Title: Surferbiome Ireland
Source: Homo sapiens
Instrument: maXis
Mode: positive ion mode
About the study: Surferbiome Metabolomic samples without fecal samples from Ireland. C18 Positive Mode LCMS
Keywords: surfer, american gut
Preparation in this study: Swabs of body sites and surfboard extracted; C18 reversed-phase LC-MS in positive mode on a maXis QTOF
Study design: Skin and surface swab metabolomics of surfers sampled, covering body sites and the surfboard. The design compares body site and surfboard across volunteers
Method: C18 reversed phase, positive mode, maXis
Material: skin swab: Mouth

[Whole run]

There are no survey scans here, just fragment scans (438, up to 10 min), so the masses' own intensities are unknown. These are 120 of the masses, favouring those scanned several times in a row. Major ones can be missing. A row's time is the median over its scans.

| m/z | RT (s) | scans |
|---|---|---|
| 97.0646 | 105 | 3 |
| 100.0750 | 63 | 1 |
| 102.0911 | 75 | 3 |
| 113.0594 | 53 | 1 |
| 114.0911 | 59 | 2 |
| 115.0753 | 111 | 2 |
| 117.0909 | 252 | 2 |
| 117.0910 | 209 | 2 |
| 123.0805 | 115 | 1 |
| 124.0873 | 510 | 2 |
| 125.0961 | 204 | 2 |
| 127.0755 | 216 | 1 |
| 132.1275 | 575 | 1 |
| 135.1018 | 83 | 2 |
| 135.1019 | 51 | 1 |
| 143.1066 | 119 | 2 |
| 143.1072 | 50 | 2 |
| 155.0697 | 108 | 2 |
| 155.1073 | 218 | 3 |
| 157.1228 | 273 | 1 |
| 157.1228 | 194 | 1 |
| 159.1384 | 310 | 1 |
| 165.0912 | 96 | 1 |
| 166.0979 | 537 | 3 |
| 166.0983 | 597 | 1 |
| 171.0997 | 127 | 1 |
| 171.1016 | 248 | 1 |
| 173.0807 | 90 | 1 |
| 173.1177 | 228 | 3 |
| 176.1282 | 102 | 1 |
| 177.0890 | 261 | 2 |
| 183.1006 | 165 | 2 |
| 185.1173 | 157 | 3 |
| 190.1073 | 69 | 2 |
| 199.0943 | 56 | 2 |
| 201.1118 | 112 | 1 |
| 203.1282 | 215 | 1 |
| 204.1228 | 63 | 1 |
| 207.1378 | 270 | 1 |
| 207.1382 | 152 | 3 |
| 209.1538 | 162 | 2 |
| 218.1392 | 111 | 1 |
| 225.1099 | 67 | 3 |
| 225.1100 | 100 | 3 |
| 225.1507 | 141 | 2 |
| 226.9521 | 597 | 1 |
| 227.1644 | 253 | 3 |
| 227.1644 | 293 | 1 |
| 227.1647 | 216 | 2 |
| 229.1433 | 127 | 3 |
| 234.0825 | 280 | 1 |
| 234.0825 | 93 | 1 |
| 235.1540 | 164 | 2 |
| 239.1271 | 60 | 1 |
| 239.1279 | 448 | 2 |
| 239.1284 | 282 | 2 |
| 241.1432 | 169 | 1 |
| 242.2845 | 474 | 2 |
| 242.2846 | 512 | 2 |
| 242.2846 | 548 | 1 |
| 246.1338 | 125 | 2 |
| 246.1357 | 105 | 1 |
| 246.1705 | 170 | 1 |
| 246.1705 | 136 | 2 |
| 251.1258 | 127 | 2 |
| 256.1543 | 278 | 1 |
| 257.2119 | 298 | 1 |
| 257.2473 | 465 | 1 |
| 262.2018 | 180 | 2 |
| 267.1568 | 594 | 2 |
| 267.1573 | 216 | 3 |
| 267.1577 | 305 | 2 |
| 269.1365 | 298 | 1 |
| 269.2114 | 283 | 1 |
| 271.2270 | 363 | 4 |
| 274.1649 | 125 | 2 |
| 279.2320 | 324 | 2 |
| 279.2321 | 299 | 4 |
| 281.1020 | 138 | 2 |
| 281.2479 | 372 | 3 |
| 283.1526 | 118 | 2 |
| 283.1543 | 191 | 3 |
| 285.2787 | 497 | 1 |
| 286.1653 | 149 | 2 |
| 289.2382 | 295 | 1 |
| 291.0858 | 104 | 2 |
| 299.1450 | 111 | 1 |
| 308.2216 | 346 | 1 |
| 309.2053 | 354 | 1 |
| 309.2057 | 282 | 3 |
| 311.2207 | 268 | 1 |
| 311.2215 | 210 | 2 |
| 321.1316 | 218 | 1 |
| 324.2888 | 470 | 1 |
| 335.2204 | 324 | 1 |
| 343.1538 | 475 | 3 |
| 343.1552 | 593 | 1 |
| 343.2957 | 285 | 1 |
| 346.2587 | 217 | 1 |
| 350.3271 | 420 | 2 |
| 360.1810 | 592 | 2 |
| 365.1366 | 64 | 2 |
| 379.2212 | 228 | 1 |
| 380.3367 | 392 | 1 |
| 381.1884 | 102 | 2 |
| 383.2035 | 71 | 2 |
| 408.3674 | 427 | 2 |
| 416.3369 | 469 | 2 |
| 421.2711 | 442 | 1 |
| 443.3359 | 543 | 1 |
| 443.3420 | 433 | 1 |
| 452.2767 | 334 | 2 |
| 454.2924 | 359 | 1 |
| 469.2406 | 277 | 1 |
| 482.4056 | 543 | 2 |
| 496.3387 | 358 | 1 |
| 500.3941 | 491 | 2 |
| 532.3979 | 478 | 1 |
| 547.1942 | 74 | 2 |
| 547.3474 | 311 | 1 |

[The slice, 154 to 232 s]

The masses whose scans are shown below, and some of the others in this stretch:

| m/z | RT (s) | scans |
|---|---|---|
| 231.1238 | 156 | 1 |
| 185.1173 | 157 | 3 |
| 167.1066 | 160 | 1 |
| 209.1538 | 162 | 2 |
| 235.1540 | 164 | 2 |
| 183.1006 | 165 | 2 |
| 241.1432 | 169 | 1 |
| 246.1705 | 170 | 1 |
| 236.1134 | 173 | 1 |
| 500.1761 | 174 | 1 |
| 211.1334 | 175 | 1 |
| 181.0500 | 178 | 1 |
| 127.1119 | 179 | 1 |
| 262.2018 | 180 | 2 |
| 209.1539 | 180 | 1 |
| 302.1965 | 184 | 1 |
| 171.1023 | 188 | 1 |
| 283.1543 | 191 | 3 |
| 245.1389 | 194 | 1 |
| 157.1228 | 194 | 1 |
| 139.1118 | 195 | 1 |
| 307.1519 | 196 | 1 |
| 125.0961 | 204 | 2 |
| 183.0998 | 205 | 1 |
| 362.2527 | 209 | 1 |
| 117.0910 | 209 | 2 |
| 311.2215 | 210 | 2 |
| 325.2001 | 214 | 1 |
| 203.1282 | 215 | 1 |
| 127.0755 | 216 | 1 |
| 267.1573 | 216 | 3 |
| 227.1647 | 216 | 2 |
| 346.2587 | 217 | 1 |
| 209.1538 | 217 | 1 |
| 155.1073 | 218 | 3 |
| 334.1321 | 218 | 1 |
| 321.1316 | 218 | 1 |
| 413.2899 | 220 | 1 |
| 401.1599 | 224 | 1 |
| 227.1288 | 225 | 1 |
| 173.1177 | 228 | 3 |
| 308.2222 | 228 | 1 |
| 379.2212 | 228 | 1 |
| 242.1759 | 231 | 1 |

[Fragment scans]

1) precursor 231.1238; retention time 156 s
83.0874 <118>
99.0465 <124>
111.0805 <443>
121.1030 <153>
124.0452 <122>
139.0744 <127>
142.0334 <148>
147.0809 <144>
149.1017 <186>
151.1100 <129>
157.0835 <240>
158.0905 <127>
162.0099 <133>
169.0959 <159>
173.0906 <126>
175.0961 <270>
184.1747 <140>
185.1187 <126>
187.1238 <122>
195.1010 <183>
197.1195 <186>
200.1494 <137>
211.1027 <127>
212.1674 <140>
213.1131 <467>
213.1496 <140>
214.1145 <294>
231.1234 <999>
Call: Precursor loses H2O to 213.1131, CH2O2 to 185.1187.

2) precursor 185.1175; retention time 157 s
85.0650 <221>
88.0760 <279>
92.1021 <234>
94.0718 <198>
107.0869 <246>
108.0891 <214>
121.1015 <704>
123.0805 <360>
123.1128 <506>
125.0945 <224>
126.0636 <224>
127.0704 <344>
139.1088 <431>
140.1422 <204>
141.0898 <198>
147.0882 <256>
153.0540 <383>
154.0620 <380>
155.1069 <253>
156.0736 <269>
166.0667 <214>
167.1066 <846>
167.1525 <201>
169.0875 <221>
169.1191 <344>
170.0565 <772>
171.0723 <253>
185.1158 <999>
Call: Ion formula C10H17O3+; adduct and structure open. Some main peaks are unassigned, so the spectrum may be mixed.

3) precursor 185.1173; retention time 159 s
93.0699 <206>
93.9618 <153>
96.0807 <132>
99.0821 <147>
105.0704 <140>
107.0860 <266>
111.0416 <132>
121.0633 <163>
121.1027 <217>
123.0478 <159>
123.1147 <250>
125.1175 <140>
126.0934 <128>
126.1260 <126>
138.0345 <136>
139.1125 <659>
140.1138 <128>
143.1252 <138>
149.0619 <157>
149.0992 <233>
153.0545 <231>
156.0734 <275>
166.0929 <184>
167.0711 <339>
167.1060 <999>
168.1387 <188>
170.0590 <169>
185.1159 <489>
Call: Likely formula C10H16O3 ([M+H]+, ion C10H17O3+).

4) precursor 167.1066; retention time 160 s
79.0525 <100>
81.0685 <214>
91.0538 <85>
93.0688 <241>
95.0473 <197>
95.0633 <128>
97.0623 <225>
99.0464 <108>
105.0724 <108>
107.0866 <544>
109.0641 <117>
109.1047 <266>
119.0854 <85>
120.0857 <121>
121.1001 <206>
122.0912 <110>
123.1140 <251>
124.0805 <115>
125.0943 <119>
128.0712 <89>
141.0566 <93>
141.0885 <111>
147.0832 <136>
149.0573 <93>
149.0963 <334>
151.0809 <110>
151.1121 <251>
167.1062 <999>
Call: Ion formula C10H15O2+; adduct and structure open. This scan alone may not settle the call.

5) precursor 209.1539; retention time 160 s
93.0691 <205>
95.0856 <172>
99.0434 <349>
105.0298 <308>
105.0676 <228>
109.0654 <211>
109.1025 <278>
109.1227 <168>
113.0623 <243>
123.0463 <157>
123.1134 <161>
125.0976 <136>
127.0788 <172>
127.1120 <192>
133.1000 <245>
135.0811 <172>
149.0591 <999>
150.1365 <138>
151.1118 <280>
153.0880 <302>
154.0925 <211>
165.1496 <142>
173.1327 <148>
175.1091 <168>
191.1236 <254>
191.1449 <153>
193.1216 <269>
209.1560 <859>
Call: Precursor loses 2 H2O to 173.1327. By mass alone: 135.0811 C9H11O+, 127.1120 C8H15O+, 109.0654 C7H9O+, 95.0856 C7H11+, 93.0691 C7H9+.

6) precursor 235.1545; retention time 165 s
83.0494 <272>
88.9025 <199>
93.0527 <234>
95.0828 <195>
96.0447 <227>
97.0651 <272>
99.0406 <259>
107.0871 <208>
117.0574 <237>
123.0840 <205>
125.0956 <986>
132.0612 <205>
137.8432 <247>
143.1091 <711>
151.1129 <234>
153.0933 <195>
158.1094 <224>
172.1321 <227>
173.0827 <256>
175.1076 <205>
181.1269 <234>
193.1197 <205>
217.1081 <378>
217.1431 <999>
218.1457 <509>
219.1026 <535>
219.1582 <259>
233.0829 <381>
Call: Ion formula C11H23O5+; adduct and structure open. This scan alone may not settle the call. Some main peaks are unassigned, so the spectrum may be mixed.

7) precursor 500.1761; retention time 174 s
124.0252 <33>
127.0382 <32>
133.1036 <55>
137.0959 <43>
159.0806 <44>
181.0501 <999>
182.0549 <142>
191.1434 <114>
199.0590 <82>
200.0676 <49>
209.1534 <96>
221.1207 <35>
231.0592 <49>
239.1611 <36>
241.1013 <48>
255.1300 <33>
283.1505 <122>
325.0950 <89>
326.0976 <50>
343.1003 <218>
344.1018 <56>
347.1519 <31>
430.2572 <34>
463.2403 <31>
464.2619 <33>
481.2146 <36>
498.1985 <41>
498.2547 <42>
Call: Likely formula C22H26O12 ([M+NH4]+, ion C22H30NO12+).
Peaks:
  m/z 137.0959 C9H13O+
  m/z 159.0806 C11H11O+
  m/z 181.0501 C9H9O4+
  m/z 191.1434 C13H19O+
  m/z 199.0590 C9H11O5+
  m/z 209.1534 C13H21O2+
  m/z 241.1013 C19H13+
  m/z 343.1003 C15H19O9+ (C7H11NO3 lost)
Ranked candidates for C22H26O12 [M+NH4]+:
  4-Hydroxy-2-methoxyphenol 1-O-(6-O-syringoyl)glucoside, COc1cc(O)ccc1OC1OC(COC(=O)c2cc(OC)c(O)c(OC)c2)C(O)C(O)C1O 0.23
  COc1cc(OC2OC(COC(=O)c3cc(OC)c(O)c(OC)c3)C(O)C(O)C2O)ccc1O 0.12
  something else 0.65

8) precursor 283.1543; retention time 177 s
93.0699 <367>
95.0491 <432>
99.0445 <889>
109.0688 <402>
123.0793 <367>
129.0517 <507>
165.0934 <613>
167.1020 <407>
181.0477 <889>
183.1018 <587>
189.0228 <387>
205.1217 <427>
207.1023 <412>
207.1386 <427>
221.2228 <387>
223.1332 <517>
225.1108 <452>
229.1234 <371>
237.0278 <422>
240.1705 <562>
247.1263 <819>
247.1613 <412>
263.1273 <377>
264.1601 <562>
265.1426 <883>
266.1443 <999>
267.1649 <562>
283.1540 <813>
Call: Likely formula C15H22O5 ([M+H]+, ion C15H23O5+).

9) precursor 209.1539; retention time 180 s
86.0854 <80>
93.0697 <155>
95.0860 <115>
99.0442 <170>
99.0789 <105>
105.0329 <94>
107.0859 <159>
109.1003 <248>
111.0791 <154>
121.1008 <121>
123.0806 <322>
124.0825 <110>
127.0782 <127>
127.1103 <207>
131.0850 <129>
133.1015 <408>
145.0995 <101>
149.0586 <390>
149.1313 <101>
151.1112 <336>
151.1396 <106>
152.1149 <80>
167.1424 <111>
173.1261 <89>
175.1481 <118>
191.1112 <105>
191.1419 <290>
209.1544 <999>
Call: Likely formula C13H20O2 ([M+H]+, ion C13H21O2+).

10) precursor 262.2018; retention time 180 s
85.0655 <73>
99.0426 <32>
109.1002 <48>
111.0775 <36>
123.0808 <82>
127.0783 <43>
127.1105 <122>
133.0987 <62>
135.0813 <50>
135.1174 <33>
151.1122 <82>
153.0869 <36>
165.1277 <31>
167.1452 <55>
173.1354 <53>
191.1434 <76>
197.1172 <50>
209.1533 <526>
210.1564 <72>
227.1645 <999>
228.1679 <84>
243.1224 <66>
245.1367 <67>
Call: Likely formula C13H24O4 ([M+NH4]+, ion C13H28NO4+).
Peaks:
  m/z 85.0655 C5H9O+ (C8H19NO3 lost)
  m/z 109.1002 C8H13+
  m/z 123.0808 C8H11O+
  m/z 135.0813 C9H11O+
  m/z 151.1122 C10H15O+
  m/z 191.1434 C13H19O+
  m/z 209.1533 C13H21O2+ (2 H2O + NH3 lost)
  m/z 227.1645 C13H23O3+ (H2O + NH3 lost)

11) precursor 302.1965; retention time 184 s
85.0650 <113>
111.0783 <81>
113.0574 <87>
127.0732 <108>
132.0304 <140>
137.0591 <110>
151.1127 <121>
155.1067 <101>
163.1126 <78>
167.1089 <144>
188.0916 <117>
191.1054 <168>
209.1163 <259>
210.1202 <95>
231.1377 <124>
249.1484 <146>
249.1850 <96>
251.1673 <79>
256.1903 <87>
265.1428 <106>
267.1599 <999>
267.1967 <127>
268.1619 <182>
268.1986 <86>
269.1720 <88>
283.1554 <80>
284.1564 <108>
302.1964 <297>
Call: Ion formula C15H28NO5+; adduct and structure open.
Peaks:
  m/z 85.0650 C5H9O+
  m/z 137.0591 C8H9O2+
  m/z 151.1127 C10H15O+ (C5H13NO4 lost)
  m/z 155.1067 C9H15O2+ (C6H13NO3 lost)
  m/z 163.1126 C11H15O+
  m/z 188.0916 C8H14NO4+ (C7H14O lost)
  m/z 191.1054 C12H15O2+
  m/z 209.1163 C12H17O3+
  m/z 231.1377 C15H19O2+
  m/z 249.1484 C15H21O3+ (2 H2O + NH3 lost)
  m/z 256.1903 C14H26NO3+ (CH2O2 lost)
  m/z 267.1599 C15H23O4+ (H2O + NH3 lost)
  m/z 302.1964 C15H28NO5+ (precursor)

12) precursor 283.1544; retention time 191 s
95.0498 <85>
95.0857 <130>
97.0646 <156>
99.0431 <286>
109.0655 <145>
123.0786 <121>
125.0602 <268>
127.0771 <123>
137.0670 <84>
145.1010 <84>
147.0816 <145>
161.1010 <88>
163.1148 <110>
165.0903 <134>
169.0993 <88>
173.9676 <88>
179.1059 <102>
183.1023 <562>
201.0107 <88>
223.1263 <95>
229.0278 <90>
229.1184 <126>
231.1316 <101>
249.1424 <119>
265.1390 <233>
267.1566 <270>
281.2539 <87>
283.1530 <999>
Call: Likely formula C15H22O5 ([M+H]+, ion C15H23O5+).

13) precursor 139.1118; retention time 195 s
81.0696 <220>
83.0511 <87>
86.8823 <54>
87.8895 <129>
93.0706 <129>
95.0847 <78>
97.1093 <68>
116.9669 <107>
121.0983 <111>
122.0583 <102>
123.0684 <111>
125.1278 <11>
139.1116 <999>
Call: Ion formula C9H15O+; adduct and structure open.

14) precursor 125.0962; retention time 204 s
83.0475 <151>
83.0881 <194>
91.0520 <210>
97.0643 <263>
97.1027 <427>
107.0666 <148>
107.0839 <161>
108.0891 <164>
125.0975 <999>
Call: Ion formula C8H13O+; adduct and structure open. This scan alone may not settle the call.

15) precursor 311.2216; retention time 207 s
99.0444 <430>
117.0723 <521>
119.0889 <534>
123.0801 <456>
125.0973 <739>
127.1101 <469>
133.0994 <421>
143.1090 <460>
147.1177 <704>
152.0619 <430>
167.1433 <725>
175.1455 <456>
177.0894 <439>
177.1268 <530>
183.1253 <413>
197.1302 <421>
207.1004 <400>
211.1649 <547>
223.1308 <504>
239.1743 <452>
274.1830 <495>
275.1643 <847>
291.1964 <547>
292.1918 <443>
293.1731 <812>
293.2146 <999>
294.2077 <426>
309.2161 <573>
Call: Tentative composition C18H31O4+. Some main peaks are unassigned, so the spectrum may be mixed.

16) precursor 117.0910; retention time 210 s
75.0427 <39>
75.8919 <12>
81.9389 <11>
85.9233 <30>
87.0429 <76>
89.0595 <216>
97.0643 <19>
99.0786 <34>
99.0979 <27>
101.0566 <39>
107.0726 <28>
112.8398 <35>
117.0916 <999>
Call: Ion formula C6H13O2+; adduct and structure open. This scan alone may not settle the call.

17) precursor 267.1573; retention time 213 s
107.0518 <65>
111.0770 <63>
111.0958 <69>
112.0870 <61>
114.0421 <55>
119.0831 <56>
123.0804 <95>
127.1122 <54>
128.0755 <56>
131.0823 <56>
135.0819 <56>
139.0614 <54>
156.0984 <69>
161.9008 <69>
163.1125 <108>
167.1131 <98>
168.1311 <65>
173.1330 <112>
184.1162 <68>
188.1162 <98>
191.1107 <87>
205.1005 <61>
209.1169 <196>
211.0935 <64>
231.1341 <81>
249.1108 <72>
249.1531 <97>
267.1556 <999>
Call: Tentative composition C13H24NaO4+.

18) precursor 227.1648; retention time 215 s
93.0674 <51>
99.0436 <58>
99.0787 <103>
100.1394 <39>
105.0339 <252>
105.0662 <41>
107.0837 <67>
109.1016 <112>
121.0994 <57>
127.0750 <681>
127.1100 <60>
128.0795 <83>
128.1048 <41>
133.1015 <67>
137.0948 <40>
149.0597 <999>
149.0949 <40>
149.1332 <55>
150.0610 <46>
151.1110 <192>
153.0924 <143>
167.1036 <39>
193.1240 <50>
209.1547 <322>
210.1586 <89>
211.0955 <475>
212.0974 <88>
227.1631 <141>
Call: Likely formula C13H22O3 ([M+H]+, ion C13H23O3+).

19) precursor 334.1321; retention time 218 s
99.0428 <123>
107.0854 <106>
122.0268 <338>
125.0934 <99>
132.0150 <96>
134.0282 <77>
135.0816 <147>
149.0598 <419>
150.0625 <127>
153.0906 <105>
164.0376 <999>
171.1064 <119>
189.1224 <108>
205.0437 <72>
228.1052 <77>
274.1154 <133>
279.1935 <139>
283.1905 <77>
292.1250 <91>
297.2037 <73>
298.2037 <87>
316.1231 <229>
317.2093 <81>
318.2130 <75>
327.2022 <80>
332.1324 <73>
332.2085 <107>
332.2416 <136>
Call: Ion formula C14H24NO6S+; adduct and structure open.
Peaks:
  m/z 107.0854 C8H11+
  m/z 122.0268 C3H8NO2S+
  m/z 149.0598 C9H9O2+
  m/z 153.0906 C9H13O2+ (C5H11NO4S lost)
  m/z 164.0376 C5H10NO3S+ (C9H14O3 lost)
  m/z 228.1052 C11H18NO2S+ (C3H6O4 lost)
  m/z 316.1231 C14H22NO5S+ (H2O lost)
Ranked candidates for C14H23NO6S [M+H]+:
  CC(=O)NC(CSC1CC(=O)OC1CCCCCO)C(=O)O 0.19
  something else 0.81

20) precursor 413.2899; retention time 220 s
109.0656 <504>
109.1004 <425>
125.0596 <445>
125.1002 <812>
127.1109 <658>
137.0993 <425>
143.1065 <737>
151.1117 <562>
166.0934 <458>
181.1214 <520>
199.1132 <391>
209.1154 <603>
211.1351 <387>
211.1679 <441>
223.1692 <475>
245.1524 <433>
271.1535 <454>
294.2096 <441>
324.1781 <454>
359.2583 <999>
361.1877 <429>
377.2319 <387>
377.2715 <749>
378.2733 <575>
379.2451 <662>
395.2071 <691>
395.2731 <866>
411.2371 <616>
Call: Tentative composition C23H41O6+.

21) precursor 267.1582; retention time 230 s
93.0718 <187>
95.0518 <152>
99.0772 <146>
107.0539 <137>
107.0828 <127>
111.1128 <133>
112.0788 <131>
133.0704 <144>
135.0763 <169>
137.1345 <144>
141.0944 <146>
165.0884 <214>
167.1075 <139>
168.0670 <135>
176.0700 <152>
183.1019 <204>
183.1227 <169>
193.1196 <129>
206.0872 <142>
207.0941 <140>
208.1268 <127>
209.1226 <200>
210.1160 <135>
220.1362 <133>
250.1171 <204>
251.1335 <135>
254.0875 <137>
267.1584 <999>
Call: Tentative composition C13H24NaO4+. This scan alone may not settle the call. Some main peaks are unassigned, so the spectrum may be mixed.

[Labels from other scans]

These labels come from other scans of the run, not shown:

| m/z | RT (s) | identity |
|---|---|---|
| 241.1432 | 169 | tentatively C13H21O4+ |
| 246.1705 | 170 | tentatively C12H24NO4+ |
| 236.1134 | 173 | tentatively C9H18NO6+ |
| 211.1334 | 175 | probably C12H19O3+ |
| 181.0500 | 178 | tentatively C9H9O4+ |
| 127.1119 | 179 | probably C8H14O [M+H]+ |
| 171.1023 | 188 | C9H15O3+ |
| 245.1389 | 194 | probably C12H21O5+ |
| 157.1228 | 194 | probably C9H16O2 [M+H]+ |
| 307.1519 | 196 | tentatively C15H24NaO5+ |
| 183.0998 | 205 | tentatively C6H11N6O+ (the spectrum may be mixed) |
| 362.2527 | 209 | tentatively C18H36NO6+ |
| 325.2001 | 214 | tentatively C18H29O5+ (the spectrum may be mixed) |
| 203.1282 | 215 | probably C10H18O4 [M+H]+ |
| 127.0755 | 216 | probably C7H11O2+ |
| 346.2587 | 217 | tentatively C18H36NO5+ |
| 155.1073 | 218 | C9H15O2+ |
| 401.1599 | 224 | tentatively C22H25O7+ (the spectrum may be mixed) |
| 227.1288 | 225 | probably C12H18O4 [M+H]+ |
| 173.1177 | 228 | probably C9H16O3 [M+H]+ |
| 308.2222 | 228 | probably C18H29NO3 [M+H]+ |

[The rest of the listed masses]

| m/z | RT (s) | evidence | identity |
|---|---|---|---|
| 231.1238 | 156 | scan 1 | unknown |
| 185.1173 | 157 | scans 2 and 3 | probably C10H16O3 [M+H]+ |
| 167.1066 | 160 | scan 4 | probably C10H15O2+ |
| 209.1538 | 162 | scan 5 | unknown |
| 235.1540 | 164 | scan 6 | probably C11H23O5+ (the spectrum may be mixed) |
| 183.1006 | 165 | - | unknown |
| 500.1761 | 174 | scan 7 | probably C22H26O12 [M+NH4]+ |
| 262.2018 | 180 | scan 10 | probably C13H24O4 [M+NH4]+ |
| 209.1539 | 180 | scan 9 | probably C13H20O2 [M+H]+ |
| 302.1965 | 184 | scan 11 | C15H28NO5+ |
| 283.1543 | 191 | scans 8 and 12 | probably C15H22O5 [M+H]+ |
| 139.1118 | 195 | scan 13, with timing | probably [M+H-H2O]+ of the molecule that gives 157.1228 (C9H16O2) |
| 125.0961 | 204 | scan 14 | probably C8H13O+ |
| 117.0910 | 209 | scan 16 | probably C6H13O2+ |
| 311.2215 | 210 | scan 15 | tentatively C18H31O4+ (the spectrum may be mixed) |
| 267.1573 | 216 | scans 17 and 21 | tentatively C13H24NaO4+ |
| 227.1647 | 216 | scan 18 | probably C13H22O3 [M+H]+ |
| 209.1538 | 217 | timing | probably [M+H-H2O]+ of the molecule that gives 227.1647 (C13H22O3) |
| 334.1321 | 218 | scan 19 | C14H24NO6S+ |
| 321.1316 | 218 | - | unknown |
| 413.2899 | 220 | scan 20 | tentatively C23H41O6+ |
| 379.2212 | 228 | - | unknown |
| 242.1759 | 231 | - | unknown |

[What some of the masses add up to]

- At 194 s, 2 masses probably come from one molecule, C9H16O2: 157.1228 [M+H]+ and 139.1118 [M+H-H2O]+.
- At 216 s, 2 masses probably come from one molecule, C13H22O3: 227.1647 [M+H]+ and 209.1538 [M+H-H2O]+.